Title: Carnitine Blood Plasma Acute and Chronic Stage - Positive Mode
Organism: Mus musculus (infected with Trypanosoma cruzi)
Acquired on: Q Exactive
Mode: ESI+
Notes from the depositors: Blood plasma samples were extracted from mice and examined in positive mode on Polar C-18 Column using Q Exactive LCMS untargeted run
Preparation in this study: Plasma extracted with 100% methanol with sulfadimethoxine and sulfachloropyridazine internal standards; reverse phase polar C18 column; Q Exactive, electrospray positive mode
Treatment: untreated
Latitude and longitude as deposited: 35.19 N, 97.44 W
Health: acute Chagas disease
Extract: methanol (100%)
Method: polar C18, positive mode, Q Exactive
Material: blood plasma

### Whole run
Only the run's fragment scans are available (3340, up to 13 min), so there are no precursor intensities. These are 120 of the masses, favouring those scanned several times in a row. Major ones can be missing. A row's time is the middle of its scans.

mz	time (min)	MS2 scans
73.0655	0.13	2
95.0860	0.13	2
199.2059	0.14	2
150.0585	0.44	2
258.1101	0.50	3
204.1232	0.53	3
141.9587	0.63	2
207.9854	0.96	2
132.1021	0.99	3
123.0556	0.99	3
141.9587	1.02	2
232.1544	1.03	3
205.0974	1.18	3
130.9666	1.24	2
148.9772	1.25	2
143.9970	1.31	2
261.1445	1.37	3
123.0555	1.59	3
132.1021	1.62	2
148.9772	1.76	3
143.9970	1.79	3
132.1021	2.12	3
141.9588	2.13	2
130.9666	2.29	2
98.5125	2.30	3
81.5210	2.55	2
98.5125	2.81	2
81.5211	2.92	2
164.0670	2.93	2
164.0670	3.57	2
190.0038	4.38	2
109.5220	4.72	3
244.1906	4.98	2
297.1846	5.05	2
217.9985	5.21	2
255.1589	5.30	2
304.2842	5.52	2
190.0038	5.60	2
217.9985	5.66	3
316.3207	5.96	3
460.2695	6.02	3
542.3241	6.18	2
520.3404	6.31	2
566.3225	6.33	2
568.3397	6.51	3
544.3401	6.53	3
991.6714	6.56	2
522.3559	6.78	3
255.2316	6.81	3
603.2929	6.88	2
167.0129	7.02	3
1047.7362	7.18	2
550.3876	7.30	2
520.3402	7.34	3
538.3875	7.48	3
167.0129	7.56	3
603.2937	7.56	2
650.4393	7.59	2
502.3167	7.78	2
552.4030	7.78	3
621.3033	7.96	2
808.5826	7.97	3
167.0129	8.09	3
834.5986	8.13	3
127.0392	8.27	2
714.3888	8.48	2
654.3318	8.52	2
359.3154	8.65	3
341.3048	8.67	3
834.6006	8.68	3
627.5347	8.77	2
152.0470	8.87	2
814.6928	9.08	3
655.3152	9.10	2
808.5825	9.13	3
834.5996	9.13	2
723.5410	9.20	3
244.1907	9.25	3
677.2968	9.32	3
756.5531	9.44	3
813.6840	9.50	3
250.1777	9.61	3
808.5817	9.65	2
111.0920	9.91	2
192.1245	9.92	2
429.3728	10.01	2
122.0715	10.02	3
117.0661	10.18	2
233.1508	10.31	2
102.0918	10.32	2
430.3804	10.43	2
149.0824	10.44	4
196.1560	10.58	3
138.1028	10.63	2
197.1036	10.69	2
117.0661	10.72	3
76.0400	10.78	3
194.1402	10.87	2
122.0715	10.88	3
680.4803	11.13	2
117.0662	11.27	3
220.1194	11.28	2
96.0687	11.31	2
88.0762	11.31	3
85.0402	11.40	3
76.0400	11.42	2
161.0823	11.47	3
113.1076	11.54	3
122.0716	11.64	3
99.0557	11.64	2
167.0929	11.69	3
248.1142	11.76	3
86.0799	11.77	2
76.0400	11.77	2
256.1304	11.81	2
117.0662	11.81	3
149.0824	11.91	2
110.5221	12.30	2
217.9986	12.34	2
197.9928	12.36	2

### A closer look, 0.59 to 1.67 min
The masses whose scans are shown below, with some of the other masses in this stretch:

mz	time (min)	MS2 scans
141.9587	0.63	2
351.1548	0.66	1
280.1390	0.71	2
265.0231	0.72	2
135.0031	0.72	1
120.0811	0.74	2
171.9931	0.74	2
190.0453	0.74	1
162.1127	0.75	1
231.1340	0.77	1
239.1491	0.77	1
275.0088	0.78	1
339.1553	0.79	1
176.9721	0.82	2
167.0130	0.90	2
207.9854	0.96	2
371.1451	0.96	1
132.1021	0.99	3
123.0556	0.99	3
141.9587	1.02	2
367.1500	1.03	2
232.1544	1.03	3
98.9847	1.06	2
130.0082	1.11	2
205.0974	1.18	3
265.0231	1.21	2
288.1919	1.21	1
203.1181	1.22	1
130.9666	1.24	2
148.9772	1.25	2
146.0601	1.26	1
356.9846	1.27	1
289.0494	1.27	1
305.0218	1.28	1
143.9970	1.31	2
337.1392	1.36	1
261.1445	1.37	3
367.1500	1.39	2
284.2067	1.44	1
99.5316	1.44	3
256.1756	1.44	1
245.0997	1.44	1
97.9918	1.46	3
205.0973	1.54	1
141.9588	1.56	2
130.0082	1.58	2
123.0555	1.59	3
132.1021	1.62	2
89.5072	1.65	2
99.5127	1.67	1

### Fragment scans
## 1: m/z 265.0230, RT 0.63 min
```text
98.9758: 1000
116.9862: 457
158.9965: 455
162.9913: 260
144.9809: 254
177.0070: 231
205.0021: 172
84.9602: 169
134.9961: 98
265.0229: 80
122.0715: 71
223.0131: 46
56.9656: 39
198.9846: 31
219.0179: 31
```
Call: Likely calcium adduct ion: CaC7H13O8+. (p = 0.92)

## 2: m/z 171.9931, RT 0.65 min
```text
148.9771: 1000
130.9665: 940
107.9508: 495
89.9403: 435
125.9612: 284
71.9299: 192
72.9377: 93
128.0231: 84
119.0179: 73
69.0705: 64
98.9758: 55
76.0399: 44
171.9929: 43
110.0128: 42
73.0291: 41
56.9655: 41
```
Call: Likely inorganic or metal-containing ion. (p = 0.80)

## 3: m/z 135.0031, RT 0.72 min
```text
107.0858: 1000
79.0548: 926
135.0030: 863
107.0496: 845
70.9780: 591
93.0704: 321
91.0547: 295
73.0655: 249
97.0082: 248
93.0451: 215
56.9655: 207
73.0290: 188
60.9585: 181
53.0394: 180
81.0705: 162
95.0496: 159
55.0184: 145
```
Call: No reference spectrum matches. No formula scored well.

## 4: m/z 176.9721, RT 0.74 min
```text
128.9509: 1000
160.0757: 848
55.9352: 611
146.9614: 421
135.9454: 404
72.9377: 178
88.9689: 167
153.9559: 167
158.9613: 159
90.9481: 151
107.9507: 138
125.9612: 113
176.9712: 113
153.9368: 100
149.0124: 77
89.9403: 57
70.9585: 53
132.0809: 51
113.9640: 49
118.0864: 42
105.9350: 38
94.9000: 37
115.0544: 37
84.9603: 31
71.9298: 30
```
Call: Likely inorganic or metal-containing ion. (p = 0.80)

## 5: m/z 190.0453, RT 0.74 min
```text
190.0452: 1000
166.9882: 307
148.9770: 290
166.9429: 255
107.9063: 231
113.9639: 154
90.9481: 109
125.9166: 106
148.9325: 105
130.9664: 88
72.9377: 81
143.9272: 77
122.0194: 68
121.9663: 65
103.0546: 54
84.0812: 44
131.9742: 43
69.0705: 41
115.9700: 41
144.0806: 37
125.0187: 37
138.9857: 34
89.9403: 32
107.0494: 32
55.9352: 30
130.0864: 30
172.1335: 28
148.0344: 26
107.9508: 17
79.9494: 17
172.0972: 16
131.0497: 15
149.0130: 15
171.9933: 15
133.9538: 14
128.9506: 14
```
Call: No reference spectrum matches. No formula scored well. Small ions: 103.0546 C8H7+.

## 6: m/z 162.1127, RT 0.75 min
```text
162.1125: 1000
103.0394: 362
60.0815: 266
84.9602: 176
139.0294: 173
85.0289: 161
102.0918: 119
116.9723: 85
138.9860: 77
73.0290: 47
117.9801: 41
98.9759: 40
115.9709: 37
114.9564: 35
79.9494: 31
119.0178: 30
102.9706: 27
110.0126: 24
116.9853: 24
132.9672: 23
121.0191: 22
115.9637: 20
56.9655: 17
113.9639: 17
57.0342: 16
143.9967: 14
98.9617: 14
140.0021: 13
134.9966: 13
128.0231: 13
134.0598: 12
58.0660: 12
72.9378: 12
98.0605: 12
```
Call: Ion formula C7H16NO3+; adduct and structure open. This scan alone may not settle the call. (p = 0.95).
Fragment ions:
162.1125: C7H16NO3+ precursor
103.0394: C4H7O3+
102.0918: C5H12NO+
85.0289: C4H5O2+
73.0290: C3H5O2+
60.0815: C3H10N+
57.0342: C3H5O+

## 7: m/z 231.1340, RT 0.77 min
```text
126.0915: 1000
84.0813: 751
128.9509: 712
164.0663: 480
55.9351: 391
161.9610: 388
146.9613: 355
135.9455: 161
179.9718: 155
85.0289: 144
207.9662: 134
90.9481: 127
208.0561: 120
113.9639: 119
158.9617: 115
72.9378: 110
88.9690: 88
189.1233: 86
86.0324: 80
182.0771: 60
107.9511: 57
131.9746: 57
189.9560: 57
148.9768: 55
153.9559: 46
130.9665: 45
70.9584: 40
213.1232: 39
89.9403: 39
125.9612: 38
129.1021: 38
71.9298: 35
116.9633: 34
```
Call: Likely N,N'-Diacetyl-lysine, CC(=O)NCCCCC(NC(C)=O)C(=O)O (C10H18N2O4, [M+H]+). Some main peaks are unassigned, so the spectrum may be mixed.

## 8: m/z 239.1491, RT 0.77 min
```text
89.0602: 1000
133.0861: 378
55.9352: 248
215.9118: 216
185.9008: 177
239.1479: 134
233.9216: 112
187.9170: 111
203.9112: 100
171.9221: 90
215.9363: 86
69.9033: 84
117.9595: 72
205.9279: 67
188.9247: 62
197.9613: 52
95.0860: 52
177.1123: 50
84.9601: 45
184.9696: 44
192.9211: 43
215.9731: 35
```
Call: Likely pentaethylene glycol, OCCOCCOCCOCCOCCO (C10H22O6, [M+H]+). (p = 0.79). Class: Organooxygen compounds.
Ranked candidates for C10H22O6 [M+H]+:
pentaethylene glycol, OCCOCCOCCOCCOCCO: 0.79
none of these: 0.21
Fragment ions:
239.1479: C10H23O6+ precursor
177.1123: C8H17O4+ (*CCOCCOCCOCCO)
133.0861: C6H13O3+ (*CCOCCOCCO)
95.0860: C7H11+
89.0602: C4H9O2+ (*CCOCCO)

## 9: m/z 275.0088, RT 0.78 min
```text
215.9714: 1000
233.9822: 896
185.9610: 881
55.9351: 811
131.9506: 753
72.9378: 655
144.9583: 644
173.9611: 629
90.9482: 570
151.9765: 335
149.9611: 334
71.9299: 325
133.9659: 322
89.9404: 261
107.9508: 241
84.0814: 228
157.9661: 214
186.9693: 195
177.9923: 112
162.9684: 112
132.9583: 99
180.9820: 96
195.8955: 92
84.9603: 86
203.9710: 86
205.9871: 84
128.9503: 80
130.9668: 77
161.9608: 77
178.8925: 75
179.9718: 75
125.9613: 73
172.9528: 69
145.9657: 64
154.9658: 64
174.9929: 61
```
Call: Likely inorganic or metal-containing ion. (p = 0.80)

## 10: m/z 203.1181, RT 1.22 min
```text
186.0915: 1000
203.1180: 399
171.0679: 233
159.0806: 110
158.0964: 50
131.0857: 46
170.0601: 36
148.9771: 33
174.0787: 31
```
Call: C12H15N2O+; most likely C12H14N2O as [M+H]+. No structure assigned. (p = 0.87).
Fragment ions:
203.1180: C12H15N2O+ precursor
186.0915: C12H12NO+
171.0679: C11H9NO+•
159.0806: C11H11O+
158.0964: C11H12N+
131.0857: C10H11+

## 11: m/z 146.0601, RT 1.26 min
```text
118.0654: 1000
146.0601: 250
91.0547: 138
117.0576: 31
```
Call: Ion formula C9H8NO+; adduct and structure open. (p = 1.00).
Fragment ions:
146.0601: C9H8NO+ precursor
118.0654: C8H8N+
91.0547: C7H7+

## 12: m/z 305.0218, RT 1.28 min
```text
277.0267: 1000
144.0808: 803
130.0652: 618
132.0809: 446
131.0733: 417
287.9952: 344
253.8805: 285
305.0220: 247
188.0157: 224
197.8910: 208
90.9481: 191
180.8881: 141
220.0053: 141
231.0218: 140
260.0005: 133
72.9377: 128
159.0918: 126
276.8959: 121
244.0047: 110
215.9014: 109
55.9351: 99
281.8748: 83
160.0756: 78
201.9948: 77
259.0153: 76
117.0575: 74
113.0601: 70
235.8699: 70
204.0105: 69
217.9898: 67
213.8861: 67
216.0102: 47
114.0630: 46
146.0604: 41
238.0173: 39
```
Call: Likely iron adduct ion: FeC12H13N2O4+. (p = 0.62)

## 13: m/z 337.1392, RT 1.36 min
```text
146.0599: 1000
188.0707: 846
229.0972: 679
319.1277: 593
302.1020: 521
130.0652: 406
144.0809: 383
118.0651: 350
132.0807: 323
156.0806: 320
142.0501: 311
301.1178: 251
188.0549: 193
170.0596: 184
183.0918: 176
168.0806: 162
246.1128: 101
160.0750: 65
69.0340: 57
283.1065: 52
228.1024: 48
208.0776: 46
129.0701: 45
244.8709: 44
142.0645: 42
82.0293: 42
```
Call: C16H21N2O6+; most likely C16H20N2O6 as [M+H]+. No structure assigned. (p = 0.98).
Ranked candidates for C16H20N2O6 [M+H]+:
NC(Cc1cn(C2OCC(O)C(O)C2O)c2ccccc12)C(=O)O: 0.08
NC(Cc1c(C2OCC(O)C(O)C2O)[nH]c2ccccc12)C(=O)O: 0.08
NC(Cc1cn(C2OC(CO)C(O)C2O)c2ccccc12)C(=O)O (in silico): 0.05
O=C(O)C1Cc2c([nH]c3ccccc23)C(C(O)C(O)C(O)CO)N1: 0.05
none of these: 0.74
Fragment ions:
302.1020: C16H16NO5+
301.1178: C16H17N2O4+
246.1128: C14H16NO3+
229.0972: C13H13N2O2+
228.1024: C14H14NO2+
188.0707: C11H10NO2+
183.0918: C12H11N2+
170.0596: C11H8NO+
168.0806: C12H10N+
156.0806: C11H10N+
146.0599: C9H8NO+
144.0809: C10H10N+
142.0501: C6H8NO3+
132.0807: C9H10N+
130.0652: C9H8N+
129.0701: C10H9+
118.0651: C8H8N+
82.0293: C4H4NO+
69.0340: C4H5O+

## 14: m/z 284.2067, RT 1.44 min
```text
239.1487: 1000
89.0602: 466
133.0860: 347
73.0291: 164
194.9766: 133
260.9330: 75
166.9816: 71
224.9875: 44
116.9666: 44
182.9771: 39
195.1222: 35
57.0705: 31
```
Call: C12H30NO6+; most likely C12H26O6 as [M+NH4]+. No structure assigned. (p = 0.88). Class: Organooxygen compounds.
Ranked candidates for C12H26O6 [M+NH4]+:
3,6,9,12,15-Pentaoxaheptadecan-1-ol, CCOCCOCCOCCOCCOCCO: 0.32
none of these: 0.68
Fragment ions:
239.1487: C10H23O6+
133.0860: C6H13O3+
89.0602: C4H9O2+
73.0291: C3H5O2+

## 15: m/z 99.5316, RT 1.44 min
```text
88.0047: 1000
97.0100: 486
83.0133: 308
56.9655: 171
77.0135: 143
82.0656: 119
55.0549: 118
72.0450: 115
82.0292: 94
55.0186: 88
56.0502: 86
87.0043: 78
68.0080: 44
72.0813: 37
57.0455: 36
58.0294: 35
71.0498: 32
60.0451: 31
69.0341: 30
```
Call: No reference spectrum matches. No formula scored well.

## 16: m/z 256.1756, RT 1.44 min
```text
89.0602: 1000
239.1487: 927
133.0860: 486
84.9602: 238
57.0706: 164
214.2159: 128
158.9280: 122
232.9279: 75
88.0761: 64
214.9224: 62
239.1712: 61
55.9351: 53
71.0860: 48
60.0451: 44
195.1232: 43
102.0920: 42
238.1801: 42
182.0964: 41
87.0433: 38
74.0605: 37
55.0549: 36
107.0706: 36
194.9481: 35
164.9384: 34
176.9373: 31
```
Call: Likely pentaethylene glycol, OCCOCCOCCOCCOCCO or a close isomer (C10H22O6, [M+NH4]+). (p = 0.87).
Ranked candidates for C10H22O6 [M+NH4]+:
pentaethylene glycol, OCCOCCOCCOCCOCCO: 0.38
none of these: 0.62
Fragment ions:
239.1487: C10H23O6+
195.1232: C8H19O5+
133.0860: C6H13O3+
89.0602: C4H9O2+
71.0860: C5H11+
57.0706: C4H9+

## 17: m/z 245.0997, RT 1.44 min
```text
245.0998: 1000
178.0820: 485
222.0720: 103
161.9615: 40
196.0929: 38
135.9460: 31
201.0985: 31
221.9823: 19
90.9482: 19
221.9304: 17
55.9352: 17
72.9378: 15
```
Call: Tentative composition C9H18NaO6+. This ion alone may not settle the call.

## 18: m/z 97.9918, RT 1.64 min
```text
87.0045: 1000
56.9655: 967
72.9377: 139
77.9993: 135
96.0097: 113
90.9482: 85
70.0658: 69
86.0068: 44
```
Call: Likely inorganic or metal-containing ion. (p = 0.80)

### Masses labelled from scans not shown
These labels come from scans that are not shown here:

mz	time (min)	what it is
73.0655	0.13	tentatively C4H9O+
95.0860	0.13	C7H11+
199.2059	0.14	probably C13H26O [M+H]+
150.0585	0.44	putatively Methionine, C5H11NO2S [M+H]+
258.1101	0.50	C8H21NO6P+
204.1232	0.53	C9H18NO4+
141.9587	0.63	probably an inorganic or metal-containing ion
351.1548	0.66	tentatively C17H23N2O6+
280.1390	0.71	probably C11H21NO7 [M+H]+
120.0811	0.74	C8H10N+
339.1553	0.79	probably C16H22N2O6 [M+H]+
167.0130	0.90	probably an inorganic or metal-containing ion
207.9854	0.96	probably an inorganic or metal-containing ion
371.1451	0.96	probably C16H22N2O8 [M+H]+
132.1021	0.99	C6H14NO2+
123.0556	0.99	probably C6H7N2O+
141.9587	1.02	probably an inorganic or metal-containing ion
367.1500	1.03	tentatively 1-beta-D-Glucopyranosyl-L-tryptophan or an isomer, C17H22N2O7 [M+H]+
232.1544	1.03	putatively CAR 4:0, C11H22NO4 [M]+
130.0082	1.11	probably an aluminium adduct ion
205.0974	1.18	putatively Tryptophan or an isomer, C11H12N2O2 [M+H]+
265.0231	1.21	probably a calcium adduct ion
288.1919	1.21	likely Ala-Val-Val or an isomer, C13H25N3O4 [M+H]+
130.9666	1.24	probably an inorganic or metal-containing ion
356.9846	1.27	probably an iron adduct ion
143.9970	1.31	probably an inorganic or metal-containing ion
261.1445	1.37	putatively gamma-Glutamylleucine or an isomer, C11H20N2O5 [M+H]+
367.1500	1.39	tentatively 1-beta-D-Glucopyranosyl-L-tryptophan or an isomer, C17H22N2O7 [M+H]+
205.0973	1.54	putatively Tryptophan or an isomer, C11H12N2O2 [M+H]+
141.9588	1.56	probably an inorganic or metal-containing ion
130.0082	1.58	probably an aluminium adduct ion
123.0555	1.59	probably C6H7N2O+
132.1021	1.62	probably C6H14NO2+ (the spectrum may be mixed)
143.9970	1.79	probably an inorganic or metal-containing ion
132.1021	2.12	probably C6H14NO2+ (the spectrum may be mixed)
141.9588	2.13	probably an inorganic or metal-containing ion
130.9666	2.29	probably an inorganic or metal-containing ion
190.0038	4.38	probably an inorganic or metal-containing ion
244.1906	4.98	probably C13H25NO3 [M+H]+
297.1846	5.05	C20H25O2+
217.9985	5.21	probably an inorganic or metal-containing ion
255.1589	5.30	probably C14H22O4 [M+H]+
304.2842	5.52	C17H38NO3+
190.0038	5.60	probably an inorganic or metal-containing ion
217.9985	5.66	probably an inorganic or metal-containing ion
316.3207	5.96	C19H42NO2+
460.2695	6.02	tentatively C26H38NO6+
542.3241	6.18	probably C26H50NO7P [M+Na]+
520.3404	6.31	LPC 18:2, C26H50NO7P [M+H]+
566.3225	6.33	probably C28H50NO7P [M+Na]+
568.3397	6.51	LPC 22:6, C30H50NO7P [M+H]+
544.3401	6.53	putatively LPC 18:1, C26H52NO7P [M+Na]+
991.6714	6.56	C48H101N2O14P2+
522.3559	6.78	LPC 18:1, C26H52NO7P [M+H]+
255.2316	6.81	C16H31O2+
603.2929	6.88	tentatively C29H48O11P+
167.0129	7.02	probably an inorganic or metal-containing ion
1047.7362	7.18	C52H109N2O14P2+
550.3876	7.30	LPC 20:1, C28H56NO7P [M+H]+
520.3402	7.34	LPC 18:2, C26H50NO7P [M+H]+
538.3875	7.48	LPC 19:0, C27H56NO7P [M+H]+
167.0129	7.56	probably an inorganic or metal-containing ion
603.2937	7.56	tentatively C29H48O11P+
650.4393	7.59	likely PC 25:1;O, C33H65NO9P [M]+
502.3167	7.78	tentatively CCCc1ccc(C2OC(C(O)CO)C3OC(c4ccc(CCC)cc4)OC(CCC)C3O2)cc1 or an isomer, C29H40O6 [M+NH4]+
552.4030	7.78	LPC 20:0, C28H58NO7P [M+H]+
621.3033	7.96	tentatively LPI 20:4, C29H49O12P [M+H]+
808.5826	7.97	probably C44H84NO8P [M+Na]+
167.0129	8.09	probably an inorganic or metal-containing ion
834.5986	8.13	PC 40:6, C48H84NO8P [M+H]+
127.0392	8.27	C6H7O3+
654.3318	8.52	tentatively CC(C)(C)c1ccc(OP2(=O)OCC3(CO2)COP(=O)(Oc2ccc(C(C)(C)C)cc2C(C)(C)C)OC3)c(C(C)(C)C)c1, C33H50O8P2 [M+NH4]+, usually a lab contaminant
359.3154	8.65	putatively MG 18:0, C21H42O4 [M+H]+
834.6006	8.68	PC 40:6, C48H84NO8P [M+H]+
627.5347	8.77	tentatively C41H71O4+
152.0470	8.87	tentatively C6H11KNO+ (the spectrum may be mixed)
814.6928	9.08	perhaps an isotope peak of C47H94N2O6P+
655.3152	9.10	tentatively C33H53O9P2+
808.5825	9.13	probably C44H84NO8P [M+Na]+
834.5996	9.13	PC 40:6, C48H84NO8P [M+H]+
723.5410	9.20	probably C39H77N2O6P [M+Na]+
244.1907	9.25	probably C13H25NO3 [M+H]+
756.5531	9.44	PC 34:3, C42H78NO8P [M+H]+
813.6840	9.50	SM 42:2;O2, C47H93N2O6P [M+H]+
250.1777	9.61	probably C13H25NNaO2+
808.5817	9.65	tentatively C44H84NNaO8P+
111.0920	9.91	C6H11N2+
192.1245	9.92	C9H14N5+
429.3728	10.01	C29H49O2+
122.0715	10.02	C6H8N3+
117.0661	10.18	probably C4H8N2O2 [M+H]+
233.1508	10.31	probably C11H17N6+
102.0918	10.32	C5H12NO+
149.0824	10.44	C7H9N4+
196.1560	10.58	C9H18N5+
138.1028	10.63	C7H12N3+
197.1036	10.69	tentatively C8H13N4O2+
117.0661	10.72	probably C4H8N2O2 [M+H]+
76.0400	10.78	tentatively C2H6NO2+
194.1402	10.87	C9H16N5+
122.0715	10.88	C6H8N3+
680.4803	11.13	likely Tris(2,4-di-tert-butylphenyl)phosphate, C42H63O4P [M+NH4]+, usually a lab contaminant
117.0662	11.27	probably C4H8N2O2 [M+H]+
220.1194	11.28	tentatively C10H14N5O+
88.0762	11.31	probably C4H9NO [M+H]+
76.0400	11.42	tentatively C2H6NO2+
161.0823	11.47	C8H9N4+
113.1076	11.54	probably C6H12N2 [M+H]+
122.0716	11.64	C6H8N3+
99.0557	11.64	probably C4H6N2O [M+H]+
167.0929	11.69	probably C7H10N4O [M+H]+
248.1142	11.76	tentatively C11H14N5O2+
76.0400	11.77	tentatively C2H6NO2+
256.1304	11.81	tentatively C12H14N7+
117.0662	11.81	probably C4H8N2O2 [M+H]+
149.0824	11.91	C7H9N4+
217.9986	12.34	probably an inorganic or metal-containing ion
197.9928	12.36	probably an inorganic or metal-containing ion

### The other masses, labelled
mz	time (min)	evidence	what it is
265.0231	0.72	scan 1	probably a calcium adduct ion
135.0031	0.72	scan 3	unknown
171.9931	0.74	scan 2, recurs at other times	probably an inorganic or metal-containing ion (perhaps background, or a peak's tail)
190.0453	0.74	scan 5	unknown
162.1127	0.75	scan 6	probably C7H16NO3+
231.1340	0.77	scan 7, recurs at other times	likely N,N'-Diacetyl-lysine, C10H18N2O4 [M+H]+ (the spectrum may be mixed) (perhaps background, or a peak's tail)
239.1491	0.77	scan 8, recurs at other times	likely pentaethylene glycol, C10H22O6 [M+H]+, usually a lab contaminant (perhaps background, or a peak's tail)
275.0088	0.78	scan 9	probably an inorganic or metal-containing ion
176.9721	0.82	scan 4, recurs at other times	probably an inorganic or metal-containing ion (perhaps background, or a peak's tail)
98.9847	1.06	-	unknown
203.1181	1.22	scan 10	probably C12H14N2O [M+H]+
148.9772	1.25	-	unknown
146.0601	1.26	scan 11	C9H8NO+
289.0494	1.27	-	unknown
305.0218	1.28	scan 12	probably an iron adduct ion
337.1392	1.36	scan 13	probably C16H20N2O6 [M+H]+
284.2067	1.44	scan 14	probably C12H26O6 [M+NH4]+
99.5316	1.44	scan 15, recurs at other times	unknown (perhaps background, or a peak's tail)
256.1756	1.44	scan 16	likely pentaethylene glycol or an isomer, C10H22O6 [M+NH4]+, usually a lab contaminant
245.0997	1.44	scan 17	tentatively C9H18NaO6+
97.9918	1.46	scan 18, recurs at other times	probably an inorganic or metal-containing ion (perhaps background, or a peak's tail)
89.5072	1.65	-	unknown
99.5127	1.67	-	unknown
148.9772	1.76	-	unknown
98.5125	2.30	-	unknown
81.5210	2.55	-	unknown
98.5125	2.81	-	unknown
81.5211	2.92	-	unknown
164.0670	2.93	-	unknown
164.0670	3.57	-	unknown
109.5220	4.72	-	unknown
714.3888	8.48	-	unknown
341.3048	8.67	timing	probably [M+H-H2O]+ of the molecule that gives 359.3154 (putatively MG 18:0)
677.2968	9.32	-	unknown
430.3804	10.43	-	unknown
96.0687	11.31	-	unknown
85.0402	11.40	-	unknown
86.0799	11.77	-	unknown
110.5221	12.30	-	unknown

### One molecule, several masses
- At 8.65 min, 2 masses probably come from one molecule, putatively MG 18:0 (C21H42O4): 359.3154 [M+H]+ and 341.3048 [M+H-H2O]+.